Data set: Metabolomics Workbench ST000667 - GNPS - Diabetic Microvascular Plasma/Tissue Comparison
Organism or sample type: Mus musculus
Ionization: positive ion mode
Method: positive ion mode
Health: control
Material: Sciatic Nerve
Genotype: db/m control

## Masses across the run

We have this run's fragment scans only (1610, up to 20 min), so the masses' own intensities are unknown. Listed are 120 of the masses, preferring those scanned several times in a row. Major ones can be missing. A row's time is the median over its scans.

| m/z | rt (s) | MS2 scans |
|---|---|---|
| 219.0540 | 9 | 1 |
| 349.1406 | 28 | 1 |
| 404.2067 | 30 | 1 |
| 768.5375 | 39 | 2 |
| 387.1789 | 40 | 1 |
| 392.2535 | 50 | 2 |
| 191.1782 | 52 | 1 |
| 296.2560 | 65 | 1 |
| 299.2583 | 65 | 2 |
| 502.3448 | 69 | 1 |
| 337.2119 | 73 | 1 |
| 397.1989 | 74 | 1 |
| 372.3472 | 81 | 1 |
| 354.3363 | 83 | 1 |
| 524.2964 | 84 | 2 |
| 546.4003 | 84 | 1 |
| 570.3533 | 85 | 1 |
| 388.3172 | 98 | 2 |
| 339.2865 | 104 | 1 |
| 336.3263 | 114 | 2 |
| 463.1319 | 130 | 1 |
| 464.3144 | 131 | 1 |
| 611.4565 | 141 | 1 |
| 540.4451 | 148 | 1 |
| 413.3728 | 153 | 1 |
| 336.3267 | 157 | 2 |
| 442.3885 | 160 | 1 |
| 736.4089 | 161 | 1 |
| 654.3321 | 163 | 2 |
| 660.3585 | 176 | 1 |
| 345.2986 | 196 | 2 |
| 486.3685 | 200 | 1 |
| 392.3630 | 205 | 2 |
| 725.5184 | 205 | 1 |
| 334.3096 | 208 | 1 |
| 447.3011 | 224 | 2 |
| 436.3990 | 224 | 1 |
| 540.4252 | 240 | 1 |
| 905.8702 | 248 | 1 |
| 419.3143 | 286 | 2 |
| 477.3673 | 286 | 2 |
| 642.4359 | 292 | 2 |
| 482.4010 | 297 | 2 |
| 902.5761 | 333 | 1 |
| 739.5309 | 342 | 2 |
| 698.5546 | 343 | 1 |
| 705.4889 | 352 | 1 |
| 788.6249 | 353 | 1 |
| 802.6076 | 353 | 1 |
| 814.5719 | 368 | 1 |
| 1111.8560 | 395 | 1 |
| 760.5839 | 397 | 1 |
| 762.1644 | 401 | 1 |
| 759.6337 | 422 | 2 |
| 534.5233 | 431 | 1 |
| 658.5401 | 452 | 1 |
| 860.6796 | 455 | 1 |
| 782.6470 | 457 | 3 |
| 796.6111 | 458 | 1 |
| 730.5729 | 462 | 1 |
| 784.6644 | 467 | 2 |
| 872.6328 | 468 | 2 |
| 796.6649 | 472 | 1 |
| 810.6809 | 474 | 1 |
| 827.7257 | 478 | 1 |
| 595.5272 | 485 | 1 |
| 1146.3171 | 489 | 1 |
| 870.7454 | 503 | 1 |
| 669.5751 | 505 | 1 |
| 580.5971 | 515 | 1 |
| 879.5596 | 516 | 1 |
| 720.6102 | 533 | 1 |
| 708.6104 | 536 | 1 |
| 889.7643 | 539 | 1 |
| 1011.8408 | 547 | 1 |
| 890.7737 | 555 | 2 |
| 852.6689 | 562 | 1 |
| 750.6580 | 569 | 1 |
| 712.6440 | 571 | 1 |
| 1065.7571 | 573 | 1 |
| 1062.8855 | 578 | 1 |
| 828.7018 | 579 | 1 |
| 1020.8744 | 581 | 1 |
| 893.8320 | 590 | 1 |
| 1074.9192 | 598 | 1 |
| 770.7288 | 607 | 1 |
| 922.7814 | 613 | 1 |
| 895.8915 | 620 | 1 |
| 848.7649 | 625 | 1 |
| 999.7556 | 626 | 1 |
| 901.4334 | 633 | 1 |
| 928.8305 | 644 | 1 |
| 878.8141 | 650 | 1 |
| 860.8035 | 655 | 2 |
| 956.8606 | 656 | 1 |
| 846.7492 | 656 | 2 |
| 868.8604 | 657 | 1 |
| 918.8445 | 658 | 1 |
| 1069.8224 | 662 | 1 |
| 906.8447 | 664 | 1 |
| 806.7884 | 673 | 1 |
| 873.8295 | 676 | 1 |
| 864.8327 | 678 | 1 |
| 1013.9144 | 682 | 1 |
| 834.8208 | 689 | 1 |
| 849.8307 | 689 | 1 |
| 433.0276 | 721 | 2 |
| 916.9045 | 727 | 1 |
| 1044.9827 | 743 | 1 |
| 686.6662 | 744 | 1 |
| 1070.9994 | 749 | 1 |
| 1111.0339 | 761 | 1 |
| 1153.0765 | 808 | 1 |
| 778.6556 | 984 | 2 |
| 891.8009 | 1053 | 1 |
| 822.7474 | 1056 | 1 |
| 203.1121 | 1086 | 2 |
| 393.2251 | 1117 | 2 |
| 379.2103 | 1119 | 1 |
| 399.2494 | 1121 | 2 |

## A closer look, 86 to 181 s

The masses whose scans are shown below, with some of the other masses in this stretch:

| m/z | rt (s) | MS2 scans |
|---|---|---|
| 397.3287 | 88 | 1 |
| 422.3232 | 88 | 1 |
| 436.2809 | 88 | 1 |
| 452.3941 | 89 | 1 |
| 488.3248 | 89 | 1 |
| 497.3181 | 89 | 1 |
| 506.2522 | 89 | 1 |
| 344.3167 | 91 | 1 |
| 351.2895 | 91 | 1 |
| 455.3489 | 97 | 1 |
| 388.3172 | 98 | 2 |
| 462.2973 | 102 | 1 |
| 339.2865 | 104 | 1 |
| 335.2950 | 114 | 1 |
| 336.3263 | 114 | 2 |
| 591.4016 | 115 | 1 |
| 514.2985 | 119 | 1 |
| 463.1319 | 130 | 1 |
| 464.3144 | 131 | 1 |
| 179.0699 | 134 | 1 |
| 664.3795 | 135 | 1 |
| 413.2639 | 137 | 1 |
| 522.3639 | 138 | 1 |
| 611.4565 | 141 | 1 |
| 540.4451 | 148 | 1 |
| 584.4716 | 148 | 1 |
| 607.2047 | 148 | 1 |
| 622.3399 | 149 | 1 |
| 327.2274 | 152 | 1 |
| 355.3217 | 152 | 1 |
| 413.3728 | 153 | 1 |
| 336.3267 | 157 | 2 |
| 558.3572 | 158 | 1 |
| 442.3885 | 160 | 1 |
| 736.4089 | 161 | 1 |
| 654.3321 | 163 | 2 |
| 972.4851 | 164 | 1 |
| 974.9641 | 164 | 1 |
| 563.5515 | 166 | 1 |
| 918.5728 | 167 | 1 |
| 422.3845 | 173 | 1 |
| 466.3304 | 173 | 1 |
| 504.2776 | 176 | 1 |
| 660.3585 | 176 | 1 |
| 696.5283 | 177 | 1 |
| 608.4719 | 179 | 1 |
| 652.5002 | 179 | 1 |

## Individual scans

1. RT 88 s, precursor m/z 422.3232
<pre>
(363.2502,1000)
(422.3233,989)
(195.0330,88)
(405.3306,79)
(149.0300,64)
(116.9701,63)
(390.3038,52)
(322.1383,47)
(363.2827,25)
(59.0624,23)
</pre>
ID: C23H45NNaO4+; most likely C23H45NO4 as [M+Na]+. No structure assigned. Another ion of the same compound would help confirm this.
Assigned peaks:
422.3233 precursor
363.2502 C20H36NaO4+

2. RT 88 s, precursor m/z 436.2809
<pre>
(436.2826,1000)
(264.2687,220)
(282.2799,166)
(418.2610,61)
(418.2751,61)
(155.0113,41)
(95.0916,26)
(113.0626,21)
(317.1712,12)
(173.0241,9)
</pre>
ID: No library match. Tentative formulas, best first: C21H43NO6P+ 0.46. Neutral losses: H2O to 418.2751.

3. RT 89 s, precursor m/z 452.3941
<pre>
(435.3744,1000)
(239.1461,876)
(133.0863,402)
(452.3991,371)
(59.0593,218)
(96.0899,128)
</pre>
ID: Tentative composition C24H54NO6+. This scan alone may not settle the call.

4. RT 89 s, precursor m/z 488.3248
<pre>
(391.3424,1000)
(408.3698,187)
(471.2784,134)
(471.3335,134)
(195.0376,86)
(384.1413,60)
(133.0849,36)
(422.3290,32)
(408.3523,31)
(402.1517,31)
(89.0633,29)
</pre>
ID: [M+NH4]+ of C22H46O8S; a weak lead is CCCCCCCCCCCCCCOCCOCCOCCOCCOS(=O)(=O)O or something close to it.
Assigned peaks:
391.3424 C22H47O5+

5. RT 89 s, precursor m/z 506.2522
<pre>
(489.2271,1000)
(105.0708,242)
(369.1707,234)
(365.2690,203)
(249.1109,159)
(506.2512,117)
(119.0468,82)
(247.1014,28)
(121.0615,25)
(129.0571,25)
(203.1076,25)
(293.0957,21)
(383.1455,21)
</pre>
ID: Tentative composition C30H36NO6+.
Assigned peaks:
506.2512 precursor
489.2271 C30H33O6+
369.1707 C22H25O5+
249.1109 C14H17O4+
105.0708 C8H9+

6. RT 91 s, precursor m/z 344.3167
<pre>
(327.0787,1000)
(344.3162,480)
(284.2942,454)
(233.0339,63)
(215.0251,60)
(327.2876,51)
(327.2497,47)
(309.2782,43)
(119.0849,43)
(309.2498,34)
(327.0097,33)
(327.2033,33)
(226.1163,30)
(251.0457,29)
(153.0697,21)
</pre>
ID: C20H42NO3+; most likely C20H41NO3 as [M+H]+. No structure assigned.

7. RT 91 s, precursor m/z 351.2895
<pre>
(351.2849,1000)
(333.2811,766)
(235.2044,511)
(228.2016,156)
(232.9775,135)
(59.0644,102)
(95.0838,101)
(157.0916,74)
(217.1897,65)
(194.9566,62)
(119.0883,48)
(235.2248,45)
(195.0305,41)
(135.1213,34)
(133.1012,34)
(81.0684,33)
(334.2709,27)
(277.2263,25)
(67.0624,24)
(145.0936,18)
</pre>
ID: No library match. Tentative formulas, best first: C22H39O3+ 0.88. Top candidate: [M+H]+ of C22H38O3. If C22H39O3+: assigned product ions: 333.2811 C22H37O2+, 235.2044 C16H27O+, 133.1012 C10H13+. Neutral losses: H2O to 333.2811.

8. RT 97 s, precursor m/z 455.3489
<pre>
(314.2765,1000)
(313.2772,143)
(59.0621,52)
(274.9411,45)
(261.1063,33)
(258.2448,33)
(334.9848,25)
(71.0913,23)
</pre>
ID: Tentative composition C25H47N2O5+. Another ion of the same compound would help confirm this.

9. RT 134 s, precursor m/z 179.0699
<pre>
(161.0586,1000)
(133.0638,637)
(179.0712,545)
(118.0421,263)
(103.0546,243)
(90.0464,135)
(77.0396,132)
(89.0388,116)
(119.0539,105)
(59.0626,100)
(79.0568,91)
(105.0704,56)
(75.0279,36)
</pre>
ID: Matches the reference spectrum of 4-Methoxycinnamic acid. Formula C10H10O3, ion [M+H]+, structure C(=CC(=O)O)c1ccc(OC)cc1.
Assigned peaks:
179.0712 precursor
161.0586 C10H9O2+
133.0638 C9H9O+
105.0704 C8H9+
103.0546 C8H7+
89.0388 C7H5+
77.0396 C6H5+ phenyl

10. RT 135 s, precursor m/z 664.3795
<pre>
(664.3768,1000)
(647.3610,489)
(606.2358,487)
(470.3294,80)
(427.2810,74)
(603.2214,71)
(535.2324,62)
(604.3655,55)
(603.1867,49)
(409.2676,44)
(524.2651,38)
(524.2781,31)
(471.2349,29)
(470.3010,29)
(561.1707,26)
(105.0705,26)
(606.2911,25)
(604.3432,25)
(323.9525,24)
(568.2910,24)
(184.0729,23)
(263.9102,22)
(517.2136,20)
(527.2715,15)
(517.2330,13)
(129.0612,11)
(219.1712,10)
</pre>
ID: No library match. No confident formula. Neutral losses: NH3 to 647.3610, C2H4O2 to 604.3655. Low-mass fragments fit 105.0705 C8H9+.

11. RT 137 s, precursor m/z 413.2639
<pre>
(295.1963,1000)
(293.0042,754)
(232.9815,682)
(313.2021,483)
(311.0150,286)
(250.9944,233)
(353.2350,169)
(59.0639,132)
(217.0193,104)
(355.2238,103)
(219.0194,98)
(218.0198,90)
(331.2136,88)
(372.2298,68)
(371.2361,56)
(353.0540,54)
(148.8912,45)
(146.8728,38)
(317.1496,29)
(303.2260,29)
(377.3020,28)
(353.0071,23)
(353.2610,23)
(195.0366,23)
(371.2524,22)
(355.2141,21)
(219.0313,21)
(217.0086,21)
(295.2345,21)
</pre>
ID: The ion is C24H38NaO4+. Some main peaks are unassigned, so the spectrum may be mixed.

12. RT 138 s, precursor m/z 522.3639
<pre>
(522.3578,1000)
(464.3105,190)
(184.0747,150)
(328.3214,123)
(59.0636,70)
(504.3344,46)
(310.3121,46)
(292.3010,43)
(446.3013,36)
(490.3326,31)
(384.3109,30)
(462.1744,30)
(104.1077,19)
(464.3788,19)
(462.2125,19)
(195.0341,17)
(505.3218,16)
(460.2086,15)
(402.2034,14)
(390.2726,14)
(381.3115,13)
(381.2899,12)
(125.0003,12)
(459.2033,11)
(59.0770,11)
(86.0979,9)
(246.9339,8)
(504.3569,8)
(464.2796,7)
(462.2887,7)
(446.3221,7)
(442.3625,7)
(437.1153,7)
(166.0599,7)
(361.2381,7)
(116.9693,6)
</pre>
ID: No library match. No confident formula. Low-mass fragments fit 104.1077 C5H14NO+.

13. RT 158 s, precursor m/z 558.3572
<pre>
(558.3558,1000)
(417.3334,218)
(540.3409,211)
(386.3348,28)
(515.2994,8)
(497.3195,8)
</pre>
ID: The ion is C29H53NO7P+. This scan alone may not settle the call.

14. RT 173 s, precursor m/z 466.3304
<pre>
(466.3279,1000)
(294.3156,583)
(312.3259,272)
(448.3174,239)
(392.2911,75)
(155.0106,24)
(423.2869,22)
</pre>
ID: The ion is C23H49NO6P+. Likely class: Glycerophospholipids.
Assigned peaks:
466.3279 precursor
448.3174 C23H47NO5P+
392.2911 C20H43NO4P+
312.3259 C20H42NO+
294.3156 C20H40N+
155.0106 C3H8O5P+

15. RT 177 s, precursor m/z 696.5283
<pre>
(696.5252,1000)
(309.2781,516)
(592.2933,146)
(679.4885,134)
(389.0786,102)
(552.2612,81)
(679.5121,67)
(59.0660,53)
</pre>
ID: Tentative composition C36H74NO11+. This scan alone may not settle the call.

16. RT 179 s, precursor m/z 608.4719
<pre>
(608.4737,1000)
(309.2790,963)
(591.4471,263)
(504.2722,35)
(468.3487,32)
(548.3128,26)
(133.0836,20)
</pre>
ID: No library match. No confident formula. Neutral losses: NH3 to 591.4471.

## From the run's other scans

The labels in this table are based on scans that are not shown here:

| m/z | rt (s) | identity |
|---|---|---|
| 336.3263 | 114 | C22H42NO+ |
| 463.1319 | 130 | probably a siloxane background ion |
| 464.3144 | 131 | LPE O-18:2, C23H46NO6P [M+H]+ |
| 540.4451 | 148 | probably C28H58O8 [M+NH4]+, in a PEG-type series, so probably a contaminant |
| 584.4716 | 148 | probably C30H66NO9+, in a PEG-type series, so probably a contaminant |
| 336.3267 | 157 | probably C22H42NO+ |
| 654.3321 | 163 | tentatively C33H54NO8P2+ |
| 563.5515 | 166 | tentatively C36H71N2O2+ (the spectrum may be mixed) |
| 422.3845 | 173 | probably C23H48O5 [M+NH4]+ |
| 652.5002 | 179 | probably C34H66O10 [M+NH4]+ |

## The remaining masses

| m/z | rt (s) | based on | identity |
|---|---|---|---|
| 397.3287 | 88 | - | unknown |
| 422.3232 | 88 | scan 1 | probably C23H45NO4 [M+Na]+ |
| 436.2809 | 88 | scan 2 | unknown |
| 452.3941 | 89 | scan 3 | tentatively C24H54NO6+ |
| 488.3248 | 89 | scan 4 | tentatively CCCCCCCCCCCCCCOCCOCCOCCOCCOS(=O)(=O)O or an isomer, C22H46O8S [M+NH4]+, usually a lab contaminant |
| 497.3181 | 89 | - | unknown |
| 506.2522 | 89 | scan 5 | tentatively C30H36NO6+ |
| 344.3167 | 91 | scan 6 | probably C20H41NO3 [M+H]+ |
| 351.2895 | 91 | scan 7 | unknown |
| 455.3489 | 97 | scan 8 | tentatively C25H47N2O5+ |
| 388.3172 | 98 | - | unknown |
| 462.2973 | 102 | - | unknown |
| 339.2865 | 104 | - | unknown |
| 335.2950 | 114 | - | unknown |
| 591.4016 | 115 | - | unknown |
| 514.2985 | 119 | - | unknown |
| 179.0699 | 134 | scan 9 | putatively 4-Methoxycinnamic acid, C10H10O3 [M+H]+ |
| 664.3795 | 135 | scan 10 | unknown |
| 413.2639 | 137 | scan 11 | probably C24H38NaO4+ (the spectrum may be mixed) |
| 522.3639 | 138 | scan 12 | unknown |
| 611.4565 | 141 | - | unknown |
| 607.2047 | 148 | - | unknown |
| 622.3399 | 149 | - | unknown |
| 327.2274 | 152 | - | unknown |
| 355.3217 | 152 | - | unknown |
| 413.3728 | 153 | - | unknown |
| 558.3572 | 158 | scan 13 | probably C29H53NO7P+ |
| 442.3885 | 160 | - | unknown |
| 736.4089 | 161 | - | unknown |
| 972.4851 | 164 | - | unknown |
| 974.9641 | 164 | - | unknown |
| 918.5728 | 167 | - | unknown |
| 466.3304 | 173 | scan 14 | C23H49NO6P+ |
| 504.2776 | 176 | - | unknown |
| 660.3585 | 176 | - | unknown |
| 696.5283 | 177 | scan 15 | tentatively C36H74NO11+ |
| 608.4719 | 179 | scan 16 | unknown |